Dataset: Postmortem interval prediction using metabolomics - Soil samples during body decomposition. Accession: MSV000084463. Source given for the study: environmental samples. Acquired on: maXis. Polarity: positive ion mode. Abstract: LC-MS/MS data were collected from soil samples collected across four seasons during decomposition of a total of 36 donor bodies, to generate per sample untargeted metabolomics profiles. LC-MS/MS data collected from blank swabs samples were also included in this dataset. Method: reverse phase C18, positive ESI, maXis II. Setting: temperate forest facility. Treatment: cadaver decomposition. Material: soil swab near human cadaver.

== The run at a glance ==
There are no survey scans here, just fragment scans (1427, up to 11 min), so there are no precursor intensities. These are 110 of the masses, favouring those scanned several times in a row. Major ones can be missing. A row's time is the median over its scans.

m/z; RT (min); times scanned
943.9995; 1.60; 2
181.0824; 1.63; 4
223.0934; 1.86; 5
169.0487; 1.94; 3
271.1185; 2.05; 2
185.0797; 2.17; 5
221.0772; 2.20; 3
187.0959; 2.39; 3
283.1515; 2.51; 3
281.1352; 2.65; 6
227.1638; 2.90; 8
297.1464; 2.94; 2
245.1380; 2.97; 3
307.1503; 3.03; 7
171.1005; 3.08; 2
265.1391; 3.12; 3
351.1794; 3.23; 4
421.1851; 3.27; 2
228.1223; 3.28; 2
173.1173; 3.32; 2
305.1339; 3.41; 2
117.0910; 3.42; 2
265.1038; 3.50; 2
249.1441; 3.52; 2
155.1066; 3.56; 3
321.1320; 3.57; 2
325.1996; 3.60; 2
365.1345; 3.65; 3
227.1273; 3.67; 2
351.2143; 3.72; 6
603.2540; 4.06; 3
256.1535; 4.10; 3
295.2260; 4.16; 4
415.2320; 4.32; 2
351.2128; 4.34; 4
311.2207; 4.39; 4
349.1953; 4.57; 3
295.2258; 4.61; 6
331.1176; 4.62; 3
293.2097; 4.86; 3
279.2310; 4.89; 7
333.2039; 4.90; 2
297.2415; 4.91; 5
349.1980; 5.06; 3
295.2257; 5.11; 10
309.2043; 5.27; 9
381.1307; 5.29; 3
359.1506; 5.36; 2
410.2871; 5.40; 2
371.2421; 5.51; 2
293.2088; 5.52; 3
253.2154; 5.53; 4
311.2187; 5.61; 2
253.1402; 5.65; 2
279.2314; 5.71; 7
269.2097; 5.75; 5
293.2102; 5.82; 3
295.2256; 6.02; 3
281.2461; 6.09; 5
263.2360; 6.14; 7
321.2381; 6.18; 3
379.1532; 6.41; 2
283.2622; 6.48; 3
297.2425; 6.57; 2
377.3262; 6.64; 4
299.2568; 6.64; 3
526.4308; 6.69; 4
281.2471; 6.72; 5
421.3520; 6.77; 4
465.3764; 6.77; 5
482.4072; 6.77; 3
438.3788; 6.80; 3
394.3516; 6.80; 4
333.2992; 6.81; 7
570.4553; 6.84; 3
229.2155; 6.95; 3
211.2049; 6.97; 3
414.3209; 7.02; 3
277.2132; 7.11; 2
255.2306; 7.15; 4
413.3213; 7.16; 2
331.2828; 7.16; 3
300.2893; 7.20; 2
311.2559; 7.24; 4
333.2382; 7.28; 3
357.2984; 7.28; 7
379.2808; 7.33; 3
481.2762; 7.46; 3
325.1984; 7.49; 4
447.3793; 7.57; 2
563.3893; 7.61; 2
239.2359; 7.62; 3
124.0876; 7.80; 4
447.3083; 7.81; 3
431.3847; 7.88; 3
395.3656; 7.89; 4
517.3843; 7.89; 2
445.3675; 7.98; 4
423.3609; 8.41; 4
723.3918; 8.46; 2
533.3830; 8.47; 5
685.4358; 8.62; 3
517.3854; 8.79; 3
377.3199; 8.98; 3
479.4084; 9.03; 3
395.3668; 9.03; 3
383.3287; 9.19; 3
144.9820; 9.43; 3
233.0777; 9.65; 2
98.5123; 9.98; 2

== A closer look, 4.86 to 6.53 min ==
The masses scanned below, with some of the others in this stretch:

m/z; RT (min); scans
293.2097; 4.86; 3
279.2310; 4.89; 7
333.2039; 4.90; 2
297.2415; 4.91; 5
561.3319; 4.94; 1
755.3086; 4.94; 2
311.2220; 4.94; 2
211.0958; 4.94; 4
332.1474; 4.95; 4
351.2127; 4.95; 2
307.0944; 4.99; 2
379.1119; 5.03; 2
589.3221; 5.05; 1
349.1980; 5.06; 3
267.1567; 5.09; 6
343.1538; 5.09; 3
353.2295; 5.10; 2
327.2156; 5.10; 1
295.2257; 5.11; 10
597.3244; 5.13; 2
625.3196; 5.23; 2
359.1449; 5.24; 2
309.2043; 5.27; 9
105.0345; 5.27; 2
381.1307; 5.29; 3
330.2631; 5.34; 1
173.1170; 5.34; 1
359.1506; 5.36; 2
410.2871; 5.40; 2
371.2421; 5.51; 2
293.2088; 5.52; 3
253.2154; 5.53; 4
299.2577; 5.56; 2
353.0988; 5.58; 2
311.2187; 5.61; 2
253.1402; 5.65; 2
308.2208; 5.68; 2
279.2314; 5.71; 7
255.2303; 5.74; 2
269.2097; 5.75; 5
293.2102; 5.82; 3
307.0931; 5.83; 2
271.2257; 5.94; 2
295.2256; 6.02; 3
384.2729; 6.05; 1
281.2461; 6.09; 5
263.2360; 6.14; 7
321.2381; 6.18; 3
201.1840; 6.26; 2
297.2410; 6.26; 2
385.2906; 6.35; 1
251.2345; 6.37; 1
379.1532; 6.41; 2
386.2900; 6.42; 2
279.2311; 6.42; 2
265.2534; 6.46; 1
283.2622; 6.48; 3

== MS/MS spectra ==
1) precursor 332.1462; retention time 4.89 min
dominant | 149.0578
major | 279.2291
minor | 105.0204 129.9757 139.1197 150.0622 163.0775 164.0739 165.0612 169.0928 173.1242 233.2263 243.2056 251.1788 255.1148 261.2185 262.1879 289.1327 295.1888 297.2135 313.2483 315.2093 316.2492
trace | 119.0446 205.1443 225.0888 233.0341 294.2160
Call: Best ion formula, uncertain: C18H22NO5+. (p = 0.58).
Assigned peaks: 129.9757 C3NO5+; 149.0578 C9H9O2+; 225.0888 C15H13O2+

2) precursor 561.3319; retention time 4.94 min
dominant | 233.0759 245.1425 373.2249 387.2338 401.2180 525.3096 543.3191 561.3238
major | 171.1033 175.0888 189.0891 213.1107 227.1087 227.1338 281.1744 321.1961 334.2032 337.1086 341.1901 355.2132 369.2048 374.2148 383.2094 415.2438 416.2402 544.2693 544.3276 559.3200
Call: Best ion formula, uncertain: C28H49O11+. A better scan would help confirm this. (p = 0.69).
Assigned peaks: 171.1033 C9H15O3+; 189.0891 C12H13O2+; 213.1107 C11H17O4+; 227.1087 C15H15O2+; 281.1744 C16H25O4+; 355.2132 C19H31O6+; 373.2249 C19H33O7+; 383.2094 C20H31O7+; 387.2338 C20H35O7+; 401.2180 C20H33O8+; 415.2438 C25H35O5+; 525.3096 C28H45O9+ (loss of 2 H2O); 543.3191 C28H47O10+ (loss of H2O)

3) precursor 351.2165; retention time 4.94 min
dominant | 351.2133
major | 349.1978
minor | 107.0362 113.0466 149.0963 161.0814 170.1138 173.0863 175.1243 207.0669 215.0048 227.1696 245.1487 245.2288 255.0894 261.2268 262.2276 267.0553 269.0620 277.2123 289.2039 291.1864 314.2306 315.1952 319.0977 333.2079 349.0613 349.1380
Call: Best ion formula, uncertain: C20H31O5+.

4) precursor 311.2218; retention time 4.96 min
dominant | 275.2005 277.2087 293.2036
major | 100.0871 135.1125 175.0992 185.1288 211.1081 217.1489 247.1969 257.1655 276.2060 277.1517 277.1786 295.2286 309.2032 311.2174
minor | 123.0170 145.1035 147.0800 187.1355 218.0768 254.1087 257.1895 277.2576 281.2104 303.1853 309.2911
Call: Best ion formula, uncertain: C18H31O4+. A better scan would help confirm this. Much of the strong signal is not assigned to this ion.

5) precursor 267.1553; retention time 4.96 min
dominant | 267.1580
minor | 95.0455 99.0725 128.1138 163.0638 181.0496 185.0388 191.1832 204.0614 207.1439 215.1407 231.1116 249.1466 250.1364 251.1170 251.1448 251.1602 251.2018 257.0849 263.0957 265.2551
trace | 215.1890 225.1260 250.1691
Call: Best ion formula, uncertain: C15H23O4+. A better scan would help confirm this.

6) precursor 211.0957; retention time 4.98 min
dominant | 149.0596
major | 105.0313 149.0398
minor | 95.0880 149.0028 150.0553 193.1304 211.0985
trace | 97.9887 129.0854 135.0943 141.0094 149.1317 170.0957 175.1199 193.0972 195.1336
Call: [M+H]+ of C11H14O4, probably 2-(2-Hydroxyethoxy)ethyl benzoate, O=C(OCCOCCO)c1ccccc1. A better scan would help confirm this. (p = 0.71).
Ranked candidates for C11H14O4 [M+H]+: 2-(2-Hydroxyethoxy)ethyl benzoate, O=C(OCCOCCO)c1ccccc1, p=71%; other, p=29%
Assigned peaks: 149.0596 C9H9O2+ (loss of C2H6O2); 211.0985 C11H15O4+ precursor

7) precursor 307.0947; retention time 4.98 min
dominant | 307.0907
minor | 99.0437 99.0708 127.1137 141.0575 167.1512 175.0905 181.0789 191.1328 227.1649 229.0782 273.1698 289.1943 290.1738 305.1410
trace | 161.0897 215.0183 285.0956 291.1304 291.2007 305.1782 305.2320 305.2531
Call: Best ion formula, uncertain: C17H16NaO4+. This ion alone may not settle the call.

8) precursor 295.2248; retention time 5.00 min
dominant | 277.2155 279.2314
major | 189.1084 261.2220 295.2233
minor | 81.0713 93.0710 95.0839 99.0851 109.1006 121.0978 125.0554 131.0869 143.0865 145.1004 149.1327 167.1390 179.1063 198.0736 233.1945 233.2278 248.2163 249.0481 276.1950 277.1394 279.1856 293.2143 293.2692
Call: Ion formula C18H31O3+; adduct and structure open. (p = 0.98).
Assigned peaks: 81.0713 C6H9+; 93.0710 C7H9+; 95.0839 C7H11+; 109.1006 C8H13+; 131.0869 C10H11+; 143.0865 C11H11+; 145.1004 C11H13+; 149.1327 C11H17+; 179.1063 C11H15O2+; 233.2278 C17H29+ (loss of CH2O3); 277.2155 C18H29O2+ (loss of H2O); 295.2233 C18H31O3+ precursor

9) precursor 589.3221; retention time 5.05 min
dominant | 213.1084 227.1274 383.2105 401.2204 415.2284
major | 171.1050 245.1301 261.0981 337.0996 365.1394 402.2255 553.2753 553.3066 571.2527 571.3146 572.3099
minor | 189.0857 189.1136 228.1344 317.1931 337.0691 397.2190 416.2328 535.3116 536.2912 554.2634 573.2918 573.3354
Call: Best ion formula, uncertain: C29H49O12+.
Assigned peaks: 189.1136 C9H17O4+; 227.1274 C12H19O4+; 245.1301 C19H17+; 261.0981 C11H17O7+; 383.2105 C20H31O7+; 397.2190 C21H33O7+; 401.2204 C20H33O8+; 415.2284 C21H35O8+; 535.3116 C26H47O11+ (loss of C3H2O); 553.3066 C29H45O10+ (loss of 2 H2O); 571.3146 C29H47O11+ (loss of H2O); 573.2918 C28H45O12+ (loss of CH4)

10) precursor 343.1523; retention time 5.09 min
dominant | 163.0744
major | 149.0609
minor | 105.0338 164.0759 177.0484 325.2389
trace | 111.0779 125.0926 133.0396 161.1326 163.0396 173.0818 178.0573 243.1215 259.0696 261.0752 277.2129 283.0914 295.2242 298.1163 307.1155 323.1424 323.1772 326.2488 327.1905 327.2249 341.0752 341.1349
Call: [M+H]+ of C20H22O5, probably Di(propylene glycol) dibenzoate, CC(COCC(C)OC(=O)c1ccccc1)OC(=O)c1ccccc1. (p = 0.83).
Ranked candidates for C20H22O5 [M+H]+: Di(propylene glycol) dibenzoate, CC(COCC(C)OC(=O)c1ccccc1)OC(=O)c1ccccc1, p=83%; 2-(2-benzoyloxypropoxy)propyl benzoate, CC(COC(=O)c1ccccc1)OCC(C)OC(=O)c1ccccc1, p=4%; other, p=13%
Assigned peaks: 105.0338 C7H5O+ benzoyl; 149.0609 C9H9O2+; 163.0744 C10H11O2+; 243.1215 C12H19O5+

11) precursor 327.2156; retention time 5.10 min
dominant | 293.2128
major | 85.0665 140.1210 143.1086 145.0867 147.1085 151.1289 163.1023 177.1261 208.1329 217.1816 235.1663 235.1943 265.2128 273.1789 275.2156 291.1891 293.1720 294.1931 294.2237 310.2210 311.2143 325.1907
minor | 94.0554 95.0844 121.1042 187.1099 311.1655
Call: Ion formula C18H31O5+; adduct and structure open. A better scan would help confirm this. Much of the strong signal is not assigned to this ion.

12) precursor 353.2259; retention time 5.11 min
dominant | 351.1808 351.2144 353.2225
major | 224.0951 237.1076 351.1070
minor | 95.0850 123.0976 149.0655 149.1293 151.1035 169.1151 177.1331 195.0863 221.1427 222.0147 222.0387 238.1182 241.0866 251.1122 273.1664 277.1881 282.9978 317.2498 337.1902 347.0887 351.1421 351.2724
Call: Losses from the precursor: HCl to 317.2498. Formula: undetermined. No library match.

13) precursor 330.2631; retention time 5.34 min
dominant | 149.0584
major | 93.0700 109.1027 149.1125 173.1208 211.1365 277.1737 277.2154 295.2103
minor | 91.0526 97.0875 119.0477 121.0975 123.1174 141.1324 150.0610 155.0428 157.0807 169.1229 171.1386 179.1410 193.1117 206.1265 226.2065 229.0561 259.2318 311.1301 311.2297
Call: Best ion formula, uncertain: C18H36NO4+.

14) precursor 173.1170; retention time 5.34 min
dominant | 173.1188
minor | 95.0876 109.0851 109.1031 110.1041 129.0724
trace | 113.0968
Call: Ion formula C9H17O3+; adduct and structure open. A better scan would help confirm this.

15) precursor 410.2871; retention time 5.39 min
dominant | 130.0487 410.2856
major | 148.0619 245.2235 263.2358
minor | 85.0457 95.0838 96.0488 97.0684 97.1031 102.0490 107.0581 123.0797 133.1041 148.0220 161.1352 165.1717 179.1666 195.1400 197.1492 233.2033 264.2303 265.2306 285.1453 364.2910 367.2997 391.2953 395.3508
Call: Likely formula C23H39NO5 ([M+H]+, ion C23H40NO5+). (p = 0.72).
Assigned peaks: 95.0838 C7H11+; 123.0797 C8H11O+; 130.0487 C5H8NO3+; 148.0619 C5H10NO4+; 195.1400 C12H19O2+; 245.2235 C18H29+; 263.2358 C18H31O+; 264.2303 C17H30NO+; 410.2856 C23H40NO5+ precursor

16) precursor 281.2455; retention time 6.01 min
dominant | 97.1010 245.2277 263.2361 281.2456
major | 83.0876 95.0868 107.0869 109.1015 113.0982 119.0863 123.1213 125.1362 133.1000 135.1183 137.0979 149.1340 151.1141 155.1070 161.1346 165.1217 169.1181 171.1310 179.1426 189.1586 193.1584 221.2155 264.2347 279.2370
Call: Ion formula C18H33O2+; adduct and structure open. (p = 0.99).
Assigned peaks: 95.0868 C7H11+; 97.1010 C7H13+; 107.0869 C8H11+; 109.1015 C8H13+; 119.0863 C9H11+; 133.1000 C10H13+; 135.1183 C10H15+; 137.0979 C9H13O+; 149.1340 C11H17+; 155.1070 C9H15O2+; 179.1426 C12H19O+; 193.1584 C13H21O+ (loss of C5H12O); 245.2277 C18H29+ (loss of 2 H2O); 263.2361 C18H31O+ (loss of H2O); 281.2456 C18H33O2+ precursor

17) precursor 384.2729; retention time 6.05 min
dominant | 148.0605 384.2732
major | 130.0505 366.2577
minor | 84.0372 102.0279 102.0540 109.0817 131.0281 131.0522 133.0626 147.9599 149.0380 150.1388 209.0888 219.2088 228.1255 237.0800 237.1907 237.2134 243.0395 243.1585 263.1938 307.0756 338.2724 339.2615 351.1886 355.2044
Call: A weak lead: FA 16:1 amide of glutamic acid, C21H37NO5, [M+H]+. (p = 0.65).
Assigned peaks: 102.0540 C4H8NO2+; 130.0505 C5H8NO3+; 148.0605 C5H10NO4+; 219.2088 C16H27+; 228.1255 C11H18NO4+; 243.1585 C13H23O4+; 338.2724 C20H36NO3+ (loss of CH2O2); 384.2732 C21H38NO5+ precursor

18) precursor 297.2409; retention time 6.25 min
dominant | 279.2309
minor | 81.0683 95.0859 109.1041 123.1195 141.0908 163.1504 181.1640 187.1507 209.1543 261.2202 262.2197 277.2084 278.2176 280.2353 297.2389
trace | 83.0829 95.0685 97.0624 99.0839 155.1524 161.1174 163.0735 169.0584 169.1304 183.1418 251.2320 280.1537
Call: Ion formula C18H33O3+; adduct and structure open. (p = 1.00).
Assigned peaks: 81.0683 C6H9+; 95.0859 C7H11+; 141.0908 C8H13O2+; 161.1174 C8H17O3+; 209.1543 C13H21O2+ (loss of C5H12O); 261.2202 C18H29O+ (loss of 2 H2O); 279.2309 C18H31O2+ (loss of H2O); 297.2389 C18H33O3+ precursor

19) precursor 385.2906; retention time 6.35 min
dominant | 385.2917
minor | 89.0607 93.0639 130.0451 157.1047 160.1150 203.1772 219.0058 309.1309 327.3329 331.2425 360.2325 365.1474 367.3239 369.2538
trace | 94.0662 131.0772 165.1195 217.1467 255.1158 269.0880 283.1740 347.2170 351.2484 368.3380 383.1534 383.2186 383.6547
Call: Small ions: 94.0662 C6H8N+, 89.0607 C4H9O2+. Commonly read as 89.0607 (polyethylene glycol unit), though other structures fit. Formula: undetermined. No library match.

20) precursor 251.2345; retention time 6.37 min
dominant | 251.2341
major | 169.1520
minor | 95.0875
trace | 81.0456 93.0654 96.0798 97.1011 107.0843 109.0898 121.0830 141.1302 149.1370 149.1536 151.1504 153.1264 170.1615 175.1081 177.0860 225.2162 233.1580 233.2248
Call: Ion formula C17H31O+; adduct and structure open. A better scan would help confirm this.

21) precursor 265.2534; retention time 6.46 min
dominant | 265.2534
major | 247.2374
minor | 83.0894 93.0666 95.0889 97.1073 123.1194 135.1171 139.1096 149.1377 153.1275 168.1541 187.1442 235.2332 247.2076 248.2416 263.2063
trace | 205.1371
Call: Best ion formula, uncertain: C18H33O+.

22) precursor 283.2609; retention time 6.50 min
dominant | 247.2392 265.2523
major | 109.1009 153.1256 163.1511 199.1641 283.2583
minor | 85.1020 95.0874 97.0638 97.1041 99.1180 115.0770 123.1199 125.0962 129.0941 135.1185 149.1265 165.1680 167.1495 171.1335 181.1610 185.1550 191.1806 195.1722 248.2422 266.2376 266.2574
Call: Ion formula C18H35O2+; adduct and structure open. (p = 0.98).
Ranked candidates for C18H34O2 [M+H]+: 5-tetradecyloxolan-2-one, CCCCCCCCCCCCCCC1CCC(=O)O1, p=24%; other, p=76%
Assigned peaks: 85.1020 C6H13+; 97.0638 C6H9O+; 99.1180 C7H15+; 109.1009 C8H13+; 115.0770 C6H11O2+; 125.0962 C8H13O+; 135.1185 C10H15+; 153.1256 C10H17O+; 185.1550 C11H21O2+ (loss of C7H14); 195.1722 C13H23O+ (loss of C5H12O); 247.2392 C18H31+ (loss of 2 H2O); 265.2523 C18H33O+ (loss of H2O)

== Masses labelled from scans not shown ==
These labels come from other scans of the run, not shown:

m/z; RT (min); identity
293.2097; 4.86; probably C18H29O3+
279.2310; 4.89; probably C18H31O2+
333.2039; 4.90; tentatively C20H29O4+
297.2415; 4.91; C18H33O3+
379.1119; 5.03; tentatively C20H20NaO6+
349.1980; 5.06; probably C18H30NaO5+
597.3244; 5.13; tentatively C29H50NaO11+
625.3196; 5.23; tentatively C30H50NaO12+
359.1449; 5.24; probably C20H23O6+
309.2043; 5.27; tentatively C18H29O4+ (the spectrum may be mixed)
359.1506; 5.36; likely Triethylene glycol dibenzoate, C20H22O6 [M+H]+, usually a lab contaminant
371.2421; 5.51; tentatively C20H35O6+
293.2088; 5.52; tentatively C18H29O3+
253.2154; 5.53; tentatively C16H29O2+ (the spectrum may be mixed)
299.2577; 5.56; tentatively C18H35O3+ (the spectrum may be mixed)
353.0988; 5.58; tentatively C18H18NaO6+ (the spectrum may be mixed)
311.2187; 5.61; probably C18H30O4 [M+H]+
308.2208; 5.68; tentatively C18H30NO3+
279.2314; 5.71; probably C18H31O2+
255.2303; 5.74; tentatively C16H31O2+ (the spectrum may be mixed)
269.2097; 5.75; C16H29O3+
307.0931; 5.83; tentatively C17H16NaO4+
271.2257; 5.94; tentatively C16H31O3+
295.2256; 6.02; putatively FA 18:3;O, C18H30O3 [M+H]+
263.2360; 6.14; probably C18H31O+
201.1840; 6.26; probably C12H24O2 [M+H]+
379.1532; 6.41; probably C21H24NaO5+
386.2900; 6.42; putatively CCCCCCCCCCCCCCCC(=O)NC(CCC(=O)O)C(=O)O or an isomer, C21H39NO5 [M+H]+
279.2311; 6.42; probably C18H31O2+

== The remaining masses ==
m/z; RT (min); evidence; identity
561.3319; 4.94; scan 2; tentatively C28H49O11+
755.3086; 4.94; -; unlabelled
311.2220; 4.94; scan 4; tentatively C18H31O4+ (the spectrum may be mixed)
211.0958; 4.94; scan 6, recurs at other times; likely 2-(2-Hydroxyethoxy)ethyl benzoate, C11H14O4 [M+H]+, usually a lab contaminant (perhaps background, or a peak's tail)
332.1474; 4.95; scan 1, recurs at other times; tentatively C18H22NO5+ (perhaps background, or a peak's tail)
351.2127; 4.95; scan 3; tentatively C20H31O5+
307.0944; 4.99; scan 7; tentatively C17H16NaO4+
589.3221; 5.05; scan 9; tentatively C29H49O12+
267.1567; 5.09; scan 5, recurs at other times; tentatively C15H23O4+ (perhaps background, or a peak's tail)
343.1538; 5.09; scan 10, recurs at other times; likely Di(propylene glycol) dibenzoate, C20H22O5 [M+H]+, usually a lab contaminant (perhaps background, or a peak's tail)
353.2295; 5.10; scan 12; unlabelled
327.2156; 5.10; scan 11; probably C18H31O5+ (the spectrum may be mixed)
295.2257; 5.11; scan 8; C18H31O3+
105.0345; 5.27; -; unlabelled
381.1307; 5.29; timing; probably [M+Na]+ of the molecule that gives 359.1506 (likely Triethylene glycol dibenzoate), usually a lab contaminant
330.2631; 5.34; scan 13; tentatively C18H36NO4+
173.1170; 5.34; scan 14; probably C9H17O3+
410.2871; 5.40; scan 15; probably C23H39NO5 [M+H]+
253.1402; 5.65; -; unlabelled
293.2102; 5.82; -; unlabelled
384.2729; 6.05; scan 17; tentatively FA 16:1 amide of glutamic acid, C21H37NO5 [M+H]+
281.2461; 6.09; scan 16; C18H33O2+
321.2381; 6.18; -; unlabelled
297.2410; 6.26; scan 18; C18H33O3+
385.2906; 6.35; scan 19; unlabelled
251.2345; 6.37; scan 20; probably C17H31O+
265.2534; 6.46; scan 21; tentatively C18H33O+
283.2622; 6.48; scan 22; C18H35O2+

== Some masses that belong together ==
- At 5.36 min, 2 masses probably come from one molecule, likely Triethylene glycol dibenzoate (C20H22O6), usually a lab contaminant: 359.1506 [M+H]+ and 381.1307 [M+Na]+.